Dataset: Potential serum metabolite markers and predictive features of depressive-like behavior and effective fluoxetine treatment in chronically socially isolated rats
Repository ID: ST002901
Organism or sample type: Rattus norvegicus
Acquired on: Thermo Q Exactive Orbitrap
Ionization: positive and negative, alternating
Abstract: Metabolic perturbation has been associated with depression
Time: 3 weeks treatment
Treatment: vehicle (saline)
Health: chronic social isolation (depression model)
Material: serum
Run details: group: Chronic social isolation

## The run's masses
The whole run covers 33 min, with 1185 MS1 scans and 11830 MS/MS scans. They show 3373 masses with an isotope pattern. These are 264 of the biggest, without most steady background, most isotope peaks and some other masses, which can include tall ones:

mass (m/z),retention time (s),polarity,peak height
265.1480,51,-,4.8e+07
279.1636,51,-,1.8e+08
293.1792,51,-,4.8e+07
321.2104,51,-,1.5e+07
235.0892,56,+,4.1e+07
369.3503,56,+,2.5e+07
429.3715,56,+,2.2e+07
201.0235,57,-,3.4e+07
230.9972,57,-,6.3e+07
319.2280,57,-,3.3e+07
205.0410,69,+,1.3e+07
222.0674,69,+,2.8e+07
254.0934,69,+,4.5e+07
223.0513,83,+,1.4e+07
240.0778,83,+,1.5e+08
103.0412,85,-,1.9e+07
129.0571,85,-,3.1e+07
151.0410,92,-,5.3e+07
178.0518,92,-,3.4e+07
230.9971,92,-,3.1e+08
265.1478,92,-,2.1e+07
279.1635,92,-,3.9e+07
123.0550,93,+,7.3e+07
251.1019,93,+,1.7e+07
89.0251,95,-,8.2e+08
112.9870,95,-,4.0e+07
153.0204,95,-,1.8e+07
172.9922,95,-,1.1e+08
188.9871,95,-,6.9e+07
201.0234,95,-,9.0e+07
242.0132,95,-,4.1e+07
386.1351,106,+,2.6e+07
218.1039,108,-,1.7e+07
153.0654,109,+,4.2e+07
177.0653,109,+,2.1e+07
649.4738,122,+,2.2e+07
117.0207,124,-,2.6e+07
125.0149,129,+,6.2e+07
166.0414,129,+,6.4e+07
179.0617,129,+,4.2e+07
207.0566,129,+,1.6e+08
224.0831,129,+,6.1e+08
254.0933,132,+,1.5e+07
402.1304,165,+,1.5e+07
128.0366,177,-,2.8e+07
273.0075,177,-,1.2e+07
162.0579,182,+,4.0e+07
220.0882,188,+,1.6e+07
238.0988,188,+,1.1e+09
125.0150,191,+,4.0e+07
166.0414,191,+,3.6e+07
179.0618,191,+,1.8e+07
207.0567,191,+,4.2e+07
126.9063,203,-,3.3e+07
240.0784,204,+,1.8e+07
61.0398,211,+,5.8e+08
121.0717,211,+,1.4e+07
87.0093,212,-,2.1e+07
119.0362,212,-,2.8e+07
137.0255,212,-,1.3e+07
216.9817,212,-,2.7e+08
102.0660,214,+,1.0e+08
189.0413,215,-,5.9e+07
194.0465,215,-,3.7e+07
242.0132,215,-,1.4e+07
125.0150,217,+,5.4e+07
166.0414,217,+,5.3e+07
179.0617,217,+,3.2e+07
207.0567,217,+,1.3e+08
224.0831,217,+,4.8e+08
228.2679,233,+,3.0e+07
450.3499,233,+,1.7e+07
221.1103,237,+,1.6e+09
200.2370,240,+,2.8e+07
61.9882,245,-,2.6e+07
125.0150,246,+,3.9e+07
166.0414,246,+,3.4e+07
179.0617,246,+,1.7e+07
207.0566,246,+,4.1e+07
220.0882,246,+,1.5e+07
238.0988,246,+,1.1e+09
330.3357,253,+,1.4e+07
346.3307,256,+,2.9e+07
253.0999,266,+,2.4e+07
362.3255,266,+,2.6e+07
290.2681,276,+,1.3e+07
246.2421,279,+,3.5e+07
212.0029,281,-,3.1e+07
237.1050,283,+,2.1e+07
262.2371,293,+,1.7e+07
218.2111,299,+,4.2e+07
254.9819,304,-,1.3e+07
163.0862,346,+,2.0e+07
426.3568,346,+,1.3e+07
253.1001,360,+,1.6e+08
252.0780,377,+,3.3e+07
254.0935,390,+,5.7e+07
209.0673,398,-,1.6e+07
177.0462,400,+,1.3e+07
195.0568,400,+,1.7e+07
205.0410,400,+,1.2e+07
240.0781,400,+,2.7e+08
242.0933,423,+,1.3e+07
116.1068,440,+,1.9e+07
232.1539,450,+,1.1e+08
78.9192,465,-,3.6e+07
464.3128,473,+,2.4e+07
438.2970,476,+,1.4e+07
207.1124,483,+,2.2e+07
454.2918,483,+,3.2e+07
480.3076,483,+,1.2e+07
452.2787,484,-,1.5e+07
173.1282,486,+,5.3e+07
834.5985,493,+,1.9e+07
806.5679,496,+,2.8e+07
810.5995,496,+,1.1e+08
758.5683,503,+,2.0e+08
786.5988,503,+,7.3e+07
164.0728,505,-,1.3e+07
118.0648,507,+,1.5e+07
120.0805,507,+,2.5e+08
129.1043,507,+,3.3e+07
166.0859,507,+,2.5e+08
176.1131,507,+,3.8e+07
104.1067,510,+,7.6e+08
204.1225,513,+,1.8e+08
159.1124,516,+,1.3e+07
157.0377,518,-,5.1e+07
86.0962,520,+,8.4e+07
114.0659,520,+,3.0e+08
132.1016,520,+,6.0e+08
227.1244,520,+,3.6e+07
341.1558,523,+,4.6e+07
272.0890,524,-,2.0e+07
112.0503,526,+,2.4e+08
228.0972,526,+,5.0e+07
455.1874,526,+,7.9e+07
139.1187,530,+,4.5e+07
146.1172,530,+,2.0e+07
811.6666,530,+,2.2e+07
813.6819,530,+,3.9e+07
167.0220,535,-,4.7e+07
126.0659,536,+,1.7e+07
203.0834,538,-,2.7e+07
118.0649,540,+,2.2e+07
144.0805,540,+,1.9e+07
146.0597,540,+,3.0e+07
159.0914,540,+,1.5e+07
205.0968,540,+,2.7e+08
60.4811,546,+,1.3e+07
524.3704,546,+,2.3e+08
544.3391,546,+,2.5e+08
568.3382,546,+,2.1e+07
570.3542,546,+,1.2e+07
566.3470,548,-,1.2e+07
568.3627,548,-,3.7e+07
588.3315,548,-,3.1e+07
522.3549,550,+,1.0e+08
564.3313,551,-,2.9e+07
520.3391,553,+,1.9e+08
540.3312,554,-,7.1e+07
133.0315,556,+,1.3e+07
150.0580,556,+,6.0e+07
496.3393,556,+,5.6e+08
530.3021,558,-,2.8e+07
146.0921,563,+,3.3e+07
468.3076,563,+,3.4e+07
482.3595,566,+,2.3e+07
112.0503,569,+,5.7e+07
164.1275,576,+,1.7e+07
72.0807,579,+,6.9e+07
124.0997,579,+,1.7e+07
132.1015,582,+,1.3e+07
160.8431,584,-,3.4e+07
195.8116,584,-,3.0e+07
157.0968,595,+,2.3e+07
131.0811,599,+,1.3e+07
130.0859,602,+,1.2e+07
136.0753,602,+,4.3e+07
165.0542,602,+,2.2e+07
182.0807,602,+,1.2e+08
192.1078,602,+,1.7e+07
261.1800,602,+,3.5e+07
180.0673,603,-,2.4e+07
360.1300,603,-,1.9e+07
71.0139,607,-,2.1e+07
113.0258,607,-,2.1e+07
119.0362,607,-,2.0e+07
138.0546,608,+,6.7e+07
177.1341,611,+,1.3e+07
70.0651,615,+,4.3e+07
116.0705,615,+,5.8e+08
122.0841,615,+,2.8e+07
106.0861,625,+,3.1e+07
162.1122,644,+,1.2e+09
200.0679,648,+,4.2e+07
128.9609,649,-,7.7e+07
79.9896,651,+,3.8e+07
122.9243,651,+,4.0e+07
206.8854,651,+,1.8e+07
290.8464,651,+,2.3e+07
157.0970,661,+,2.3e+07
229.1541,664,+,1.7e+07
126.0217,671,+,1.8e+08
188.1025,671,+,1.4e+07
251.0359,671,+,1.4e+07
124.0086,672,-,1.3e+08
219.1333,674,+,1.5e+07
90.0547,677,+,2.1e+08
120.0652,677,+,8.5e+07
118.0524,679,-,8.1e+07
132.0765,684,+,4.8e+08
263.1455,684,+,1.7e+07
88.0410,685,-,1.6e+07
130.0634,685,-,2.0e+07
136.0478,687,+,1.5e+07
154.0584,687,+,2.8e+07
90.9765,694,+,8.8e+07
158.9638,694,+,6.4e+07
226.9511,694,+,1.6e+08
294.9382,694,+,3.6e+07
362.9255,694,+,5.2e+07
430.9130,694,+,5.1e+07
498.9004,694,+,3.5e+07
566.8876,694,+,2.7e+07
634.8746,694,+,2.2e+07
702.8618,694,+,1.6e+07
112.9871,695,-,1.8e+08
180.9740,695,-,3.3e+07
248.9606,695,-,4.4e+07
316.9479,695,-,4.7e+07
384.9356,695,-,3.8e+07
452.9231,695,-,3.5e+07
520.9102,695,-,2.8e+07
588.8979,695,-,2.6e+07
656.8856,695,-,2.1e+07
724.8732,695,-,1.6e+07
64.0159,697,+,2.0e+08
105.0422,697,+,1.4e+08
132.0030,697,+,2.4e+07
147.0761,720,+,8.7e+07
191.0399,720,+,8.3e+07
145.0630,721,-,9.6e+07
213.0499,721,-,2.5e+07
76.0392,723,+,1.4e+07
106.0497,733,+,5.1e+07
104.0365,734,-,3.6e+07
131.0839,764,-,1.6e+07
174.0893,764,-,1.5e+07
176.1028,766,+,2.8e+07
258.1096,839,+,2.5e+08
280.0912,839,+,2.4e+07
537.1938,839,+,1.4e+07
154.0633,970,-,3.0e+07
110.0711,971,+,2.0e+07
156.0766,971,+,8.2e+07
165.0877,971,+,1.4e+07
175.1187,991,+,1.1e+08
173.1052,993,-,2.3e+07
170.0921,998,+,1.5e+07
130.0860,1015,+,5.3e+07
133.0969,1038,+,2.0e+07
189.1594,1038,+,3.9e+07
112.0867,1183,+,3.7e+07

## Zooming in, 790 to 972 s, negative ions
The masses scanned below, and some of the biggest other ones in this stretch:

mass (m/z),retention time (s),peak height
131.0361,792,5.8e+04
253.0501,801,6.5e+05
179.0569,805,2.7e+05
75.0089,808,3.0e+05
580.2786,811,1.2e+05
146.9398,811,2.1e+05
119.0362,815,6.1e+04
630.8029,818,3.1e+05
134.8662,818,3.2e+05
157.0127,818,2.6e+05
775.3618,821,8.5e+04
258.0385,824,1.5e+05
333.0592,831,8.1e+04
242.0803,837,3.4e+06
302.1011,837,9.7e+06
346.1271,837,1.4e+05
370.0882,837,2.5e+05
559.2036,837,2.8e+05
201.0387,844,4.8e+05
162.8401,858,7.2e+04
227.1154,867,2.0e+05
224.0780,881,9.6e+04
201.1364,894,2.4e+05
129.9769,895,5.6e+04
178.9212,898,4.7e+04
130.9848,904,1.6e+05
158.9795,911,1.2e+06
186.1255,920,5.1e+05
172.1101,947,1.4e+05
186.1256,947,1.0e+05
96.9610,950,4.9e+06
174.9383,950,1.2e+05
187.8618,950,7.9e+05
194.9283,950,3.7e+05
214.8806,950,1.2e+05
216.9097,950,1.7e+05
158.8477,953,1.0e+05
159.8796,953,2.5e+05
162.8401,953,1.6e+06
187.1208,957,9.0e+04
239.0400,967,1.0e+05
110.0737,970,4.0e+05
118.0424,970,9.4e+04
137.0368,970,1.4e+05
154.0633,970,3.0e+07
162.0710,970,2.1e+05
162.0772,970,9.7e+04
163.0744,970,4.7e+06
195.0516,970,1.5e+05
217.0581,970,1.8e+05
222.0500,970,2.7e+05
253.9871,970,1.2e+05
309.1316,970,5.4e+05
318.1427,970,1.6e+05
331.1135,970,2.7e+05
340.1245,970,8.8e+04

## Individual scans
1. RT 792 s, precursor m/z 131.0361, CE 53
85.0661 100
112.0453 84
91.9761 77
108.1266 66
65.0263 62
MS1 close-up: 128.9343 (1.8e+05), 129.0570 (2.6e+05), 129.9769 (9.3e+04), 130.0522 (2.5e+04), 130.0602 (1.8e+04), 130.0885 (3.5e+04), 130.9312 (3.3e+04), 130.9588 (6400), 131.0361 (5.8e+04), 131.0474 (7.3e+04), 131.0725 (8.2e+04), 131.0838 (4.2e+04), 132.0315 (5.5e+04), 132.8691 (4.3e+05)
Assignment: Ion formula probably C6H3N4-. Some main peaks are unassigned, so the spectrum may be mixed. The spectrum may be mixed.

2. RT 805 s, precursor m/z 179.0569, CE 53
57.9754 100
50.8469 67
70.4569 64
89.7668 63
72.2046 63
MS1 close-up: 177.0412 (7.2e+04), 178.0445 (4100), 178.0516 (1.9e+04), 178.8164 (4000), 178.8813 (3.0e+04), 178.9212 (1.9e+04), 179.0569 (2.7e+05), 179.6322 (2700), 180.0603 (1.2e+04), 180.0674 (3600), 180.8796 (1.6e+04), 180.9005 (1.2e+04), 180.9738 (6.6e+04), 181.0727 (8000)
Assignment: Ion formula probably C7H7N4O2-. This scan alone may not settle the call. Some main peaks are unassigned, so the spectrum may be mixed.

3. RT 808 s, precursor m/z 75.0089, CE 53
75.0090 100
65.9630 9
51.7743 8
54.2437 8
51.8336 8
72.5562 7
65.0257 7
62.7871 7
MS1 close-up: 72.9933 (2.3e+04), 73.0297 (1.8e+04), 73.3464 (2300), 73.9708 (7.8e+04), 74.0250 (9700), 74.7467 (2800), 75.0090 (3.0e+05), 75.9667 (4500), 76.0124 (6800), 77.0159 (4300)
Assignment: Ion formula C2H3O3-; adduct and structure open. This scan alone may not settle the call.

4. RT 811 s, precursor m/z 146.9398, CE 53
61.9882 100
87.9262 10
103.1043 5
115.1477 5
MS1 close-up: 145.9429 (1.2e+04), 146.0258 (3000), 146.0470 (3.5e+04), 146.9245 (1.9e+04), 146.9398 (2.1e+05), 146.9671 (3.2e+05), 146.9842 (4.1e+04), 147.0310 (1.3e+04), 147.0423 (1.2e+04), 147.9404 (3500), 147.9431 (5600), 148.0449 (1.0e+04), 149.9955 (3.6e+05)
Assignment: Likely inorganic or metal-containing ion. This scan alone may not settle the call. The spectrum may be mixed.

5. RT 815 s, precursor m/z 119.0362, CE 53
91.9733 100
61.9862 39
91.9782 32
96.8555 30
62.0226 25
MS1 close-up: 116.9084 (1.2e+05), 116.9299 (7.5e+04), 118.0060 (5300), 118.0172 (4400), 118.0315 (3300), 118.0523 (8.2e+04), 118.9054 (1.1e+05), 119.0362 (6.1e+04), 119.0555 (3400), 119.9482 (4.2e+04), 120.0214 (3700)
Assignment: Ion formula probably C5H3N4-. Some main peaks are unassigned, so the spectrum may be mixed. The spectrum may be mixed.

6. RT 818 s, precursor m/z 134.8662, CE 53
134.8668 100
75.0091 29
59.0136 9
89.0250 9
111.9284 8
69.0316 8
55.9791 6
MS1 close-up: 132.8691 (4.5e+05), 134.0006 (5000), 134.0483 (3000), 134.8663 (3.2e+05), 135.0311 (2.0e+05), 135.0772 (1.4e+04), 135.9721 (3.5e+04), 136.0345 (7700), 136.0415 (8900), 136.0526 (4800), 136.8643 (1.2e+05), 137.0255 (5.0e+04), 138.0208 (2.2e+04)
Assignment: No confident match or formula.

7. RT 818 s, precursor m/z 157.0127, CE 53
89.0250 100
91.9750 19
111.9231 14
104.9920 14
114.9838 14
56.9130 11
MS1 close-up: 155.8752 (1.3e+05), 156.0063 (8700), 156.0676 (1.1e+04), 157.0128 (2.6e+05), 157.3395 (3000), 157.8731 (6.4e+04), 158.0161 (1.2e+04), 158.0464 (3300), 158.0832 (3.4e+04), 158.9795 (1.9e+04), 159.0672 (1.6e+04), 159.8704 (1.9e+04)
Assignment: Ion formula probably C5H2N4NaO-. Another ion of the same compound would help confirm this. Some main peaks are unassigned, so the spectrum may be mixed.

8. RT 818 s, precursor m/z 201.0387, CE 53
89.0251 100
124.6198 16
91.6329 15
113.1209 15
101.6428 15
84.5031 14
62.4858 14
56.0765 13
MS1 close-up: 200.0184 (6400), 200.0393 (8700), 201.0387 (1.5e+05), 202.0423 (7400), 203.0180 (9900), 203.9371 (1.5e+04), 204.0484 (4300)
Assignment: Ion formula probably C7H6N4NaO2-. Another ion of the same compound would help confirm this. Some main peaks are unassigned, so the spectrum may be mixed.

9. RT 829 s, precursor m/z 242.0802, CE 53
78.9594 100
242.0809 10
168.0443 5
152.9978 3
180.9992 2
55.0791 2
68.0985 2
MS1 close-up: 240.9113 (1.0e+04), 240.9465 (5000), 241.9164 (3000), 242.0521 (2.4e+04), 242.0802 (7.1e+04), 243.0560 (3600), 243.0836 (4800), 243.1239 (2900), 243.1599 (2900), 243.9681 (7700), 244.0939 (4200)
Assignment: Ion C7H17NO6P-, likely [M-H]- of C7H18NO6P; structure open.
Annotated peaks:
242.0809 C7H17NO6P- (precursor)
168.0443 C4H11NO4P-
78.9594 O3P-

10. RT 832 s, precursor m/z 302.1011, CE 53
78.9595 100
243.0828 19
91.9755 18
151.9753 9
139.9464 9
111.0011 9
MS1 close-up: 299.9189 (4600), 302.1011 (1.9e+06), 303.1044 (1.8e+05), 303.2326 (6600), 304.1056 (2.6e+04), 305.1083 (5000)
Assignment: Ion formula probably C9H21NO8P-. Another ion of the same compound would help confirm this.
Annotated peaks:
151.9753 C2H3NO5P-
78.9595 O3P-

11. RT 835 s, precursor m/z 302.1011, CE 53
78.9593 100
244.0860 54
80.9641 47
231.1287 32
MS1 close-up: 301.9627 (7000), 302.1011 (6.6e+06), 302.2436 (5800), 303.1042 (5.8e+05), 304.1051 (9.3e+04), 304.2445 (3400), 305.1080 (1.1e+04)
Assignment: Ion formula probably C9H21NO8P-. Another ion of the same compound would help confirm this. Some main peaks are unassigned, so the spectrum may be mixed.

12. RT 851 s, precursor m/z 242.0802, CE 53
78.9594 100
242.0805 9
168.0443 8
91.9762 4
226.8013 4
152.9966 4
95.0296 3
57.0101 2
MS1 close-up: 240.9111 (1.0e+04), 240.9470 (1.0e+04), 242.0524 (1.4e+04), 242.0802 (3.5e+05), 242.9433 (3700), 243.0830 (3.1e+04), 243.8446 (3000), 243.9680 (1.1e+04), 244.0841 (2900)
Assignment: Ion C7H17NO6P-, likely [M-H]- of C7H18NO6P; structure open.
Annotated peaks:
242.0805 C7H17NO6P- (precursor)
168.0443 C4H11NO4P-
78.9594 O3P-

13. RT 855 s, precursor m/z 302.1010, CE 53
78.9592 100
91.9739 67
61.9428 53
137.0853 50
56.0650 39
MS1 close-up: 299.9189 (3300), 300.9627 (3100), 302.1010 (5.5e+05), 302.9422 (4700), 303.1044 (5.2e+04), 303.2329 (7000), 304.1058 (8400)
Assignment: Ion formula C9H21NO8P-; adduct and structure open. This scan alone may not settle the call.

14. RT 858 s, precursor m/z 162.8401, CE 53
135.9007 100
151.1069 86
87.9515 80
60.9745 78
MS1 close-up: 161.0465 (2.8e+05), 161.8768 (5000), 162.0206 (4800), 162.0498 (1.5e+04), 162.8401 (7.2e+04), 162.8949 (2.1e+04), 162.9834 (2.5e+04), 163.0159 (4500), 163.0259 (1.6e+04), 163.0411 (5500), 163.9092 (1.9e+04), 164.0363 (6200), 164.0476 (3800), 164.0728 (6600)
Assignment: Likely inorganic or metal-containing ion.

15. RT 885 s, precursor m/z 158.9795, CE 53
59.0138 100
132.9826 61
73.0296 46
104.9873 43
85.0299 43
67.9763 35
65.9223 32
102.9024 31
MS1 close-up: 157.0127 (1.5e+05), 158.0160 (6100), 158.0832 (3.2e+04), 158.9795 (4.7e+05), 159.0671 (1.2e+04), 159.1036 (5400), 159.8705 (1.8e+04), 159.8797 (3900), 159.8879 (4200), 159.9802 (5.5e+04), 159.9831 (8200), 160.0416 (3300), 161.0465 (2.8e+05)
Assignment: Likely inorganic or metal-containing ion. This scan alone may not settle the call.

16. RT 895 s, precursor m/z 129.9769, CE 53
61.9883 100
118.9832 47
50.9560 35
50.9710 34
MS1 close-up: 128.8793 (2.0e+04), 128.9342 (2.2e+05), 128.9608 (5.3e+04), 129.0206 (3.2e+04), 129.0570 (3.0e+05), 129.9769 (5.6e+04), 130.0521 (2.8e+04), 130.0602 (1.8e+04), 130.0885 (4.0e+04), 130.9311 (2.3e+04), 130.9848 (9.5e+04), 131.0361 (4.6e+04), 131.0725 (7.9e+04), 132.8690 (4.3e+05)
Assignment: Likely inorganic or metal-containing ion. The spectrum may be mixed.

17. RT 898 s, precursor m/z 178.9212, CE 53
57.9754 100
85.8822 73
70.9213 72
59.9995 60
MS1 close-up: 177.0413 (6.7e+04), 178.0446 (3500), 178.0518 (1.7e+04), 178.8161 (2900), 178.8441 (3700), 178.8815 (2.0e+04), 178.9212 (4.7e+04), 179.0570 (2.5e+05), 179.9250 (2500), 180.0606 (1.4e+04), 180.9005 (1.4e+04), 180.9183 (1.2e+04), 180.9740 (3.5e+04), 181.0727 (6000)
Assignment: Likely inorganic or metal-containing ion. The spectrum may be mixed.

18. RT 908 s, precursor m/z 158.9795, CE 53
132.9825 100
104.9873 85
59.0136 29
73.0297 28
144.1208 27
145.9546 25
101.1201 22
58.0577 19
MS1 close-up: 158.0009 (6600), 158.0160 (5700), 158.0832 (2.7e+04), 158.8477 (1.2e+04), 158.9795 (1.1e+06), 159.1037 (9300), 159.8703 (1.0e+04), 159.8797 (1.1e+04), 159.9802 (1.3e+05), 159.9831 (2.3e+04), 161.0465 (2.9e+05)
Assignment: No annotation.

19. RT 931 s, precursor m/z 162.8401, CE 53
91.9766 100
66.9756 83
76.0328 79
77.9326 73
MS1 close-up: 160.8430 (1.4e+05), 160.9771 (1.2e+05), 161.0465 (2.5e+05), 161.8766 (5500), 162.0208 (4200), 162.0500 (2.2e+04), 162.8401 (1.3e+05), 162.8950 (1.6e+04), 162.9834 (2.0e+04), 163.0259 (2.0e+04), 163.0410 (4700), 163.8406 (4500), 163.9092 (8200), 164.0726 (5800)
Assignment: Likely inorganic or metal-containing ion.

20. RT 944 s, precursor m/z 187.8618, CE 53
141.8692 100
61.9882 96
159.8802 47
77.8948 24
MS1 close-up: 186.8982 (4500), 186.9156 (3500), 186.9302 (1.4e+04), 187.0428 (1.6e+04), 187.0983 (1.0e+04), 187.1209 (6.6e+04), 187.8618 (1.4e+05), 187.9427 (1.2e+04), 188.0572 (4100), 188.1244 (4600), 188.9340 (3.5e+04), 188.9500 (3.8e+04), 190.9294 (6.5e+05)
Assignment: Likely inorganic or metal-containing ion. This scan alone may not settle the call.

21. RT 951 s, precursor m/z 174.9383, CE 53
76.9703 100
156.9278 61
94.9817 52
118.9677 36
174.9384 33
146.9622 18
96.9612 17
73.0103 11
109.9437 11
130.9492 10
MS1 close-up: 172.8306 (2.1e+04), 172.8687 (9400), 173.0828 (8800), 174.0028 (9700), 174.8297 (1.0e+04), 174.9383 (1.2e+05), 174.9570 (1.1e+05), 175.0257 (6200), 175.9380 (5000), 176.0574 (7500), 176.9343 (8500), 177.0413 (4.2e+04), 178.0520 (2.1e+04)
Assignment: Likely inorganic or metal-containing ion. The spectrum may be mixed.

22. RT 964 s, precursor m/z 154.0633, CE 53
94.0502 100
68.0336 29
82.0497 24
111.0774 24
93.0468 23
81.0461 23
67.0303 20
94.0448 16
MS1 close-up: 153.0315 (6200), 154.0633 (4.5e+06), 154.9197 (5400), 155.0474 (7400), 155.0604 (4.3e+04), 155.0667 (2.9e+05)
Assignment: No confident match or formula.

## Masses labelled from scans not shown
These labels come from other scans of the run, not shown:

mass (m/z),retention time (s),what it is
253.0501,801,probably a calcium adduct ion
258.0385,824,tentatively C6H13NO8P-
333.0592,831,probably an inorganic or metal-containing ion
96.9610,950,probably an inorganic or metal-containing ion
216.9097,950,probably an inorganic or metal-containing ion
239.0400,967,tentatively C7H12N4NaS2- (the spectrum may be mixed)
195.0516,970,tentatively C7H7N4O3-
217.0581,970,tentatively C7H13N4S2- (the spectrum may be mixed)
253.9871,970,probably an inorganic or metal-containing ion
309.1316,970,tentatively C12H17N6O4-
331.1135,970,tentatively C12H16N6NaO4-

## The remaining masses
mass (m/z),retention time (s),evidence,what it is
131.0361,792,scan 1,tentatively C6H3N4- (the spectrum may be mixed)
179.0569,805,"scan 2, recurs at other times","tentatively C7H7N4O2- (the spectrum may be mixed) (perhaps background, or a peak's tail)"
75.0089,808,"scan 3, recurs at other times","probably C2H3O3- (perhaps background, or a peak's tail)"
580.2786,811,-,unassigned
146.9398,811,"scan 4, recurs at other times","probably an inorganic or metal-containing ion (perhaps background, or a peak's tail)"
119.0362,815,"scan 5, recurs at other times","tentatively C5H3N4- (the spectrum may be mixed) (perhaps background, or a peak's tail)"
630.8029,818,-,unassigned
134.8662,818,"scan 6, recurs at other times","unassigned (perhaps background, or a peak's tail)"
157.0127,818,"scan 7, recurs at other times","tentatively C5H2N4NaO- (the spectrum may be mixed) (perhaps background, or a peak's tail)"
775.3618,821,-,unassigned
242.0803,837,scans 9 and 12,probably C7H18NO6P [M-H]-
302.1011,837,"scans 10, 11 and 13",tentatively C9H21NO8P-
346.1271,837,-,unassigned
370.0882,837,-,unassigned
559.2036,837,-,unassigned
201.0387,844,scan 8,tentatively C7H6N4NaO2- (the spectrum may be mixed)
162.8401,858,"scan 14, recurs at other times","probably an inorganic or metal-containing ion (perhaps background, or a peak's tail)"
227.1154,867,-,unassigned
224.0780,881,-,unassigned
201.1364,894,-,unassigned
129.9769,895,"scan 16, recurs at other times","probably an inorganic or metal-containing ion (perhaps background, or a peak's tail)"
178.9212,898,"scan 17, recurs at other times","probably an inorganic or metal-containing ion (perhaps background, or a peak's tail)"
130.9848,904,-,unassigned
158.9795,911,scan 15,probably an inorganic or metal-containing ion
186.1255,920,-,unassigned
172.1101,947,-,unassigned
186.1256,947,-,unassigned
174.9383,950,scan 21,probably an inorganic or metal-containing ion
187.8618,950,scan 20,probably an inorganic or metal-containing ion
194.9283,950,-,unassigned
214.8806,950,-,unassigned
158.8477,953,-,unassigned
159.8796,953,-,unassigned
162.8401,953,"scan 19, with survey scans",probably an isotope peak of 160.8430
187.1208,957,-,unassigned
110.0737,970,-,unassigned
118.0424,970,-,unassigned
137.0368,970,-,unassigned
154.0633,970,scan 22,unassigned
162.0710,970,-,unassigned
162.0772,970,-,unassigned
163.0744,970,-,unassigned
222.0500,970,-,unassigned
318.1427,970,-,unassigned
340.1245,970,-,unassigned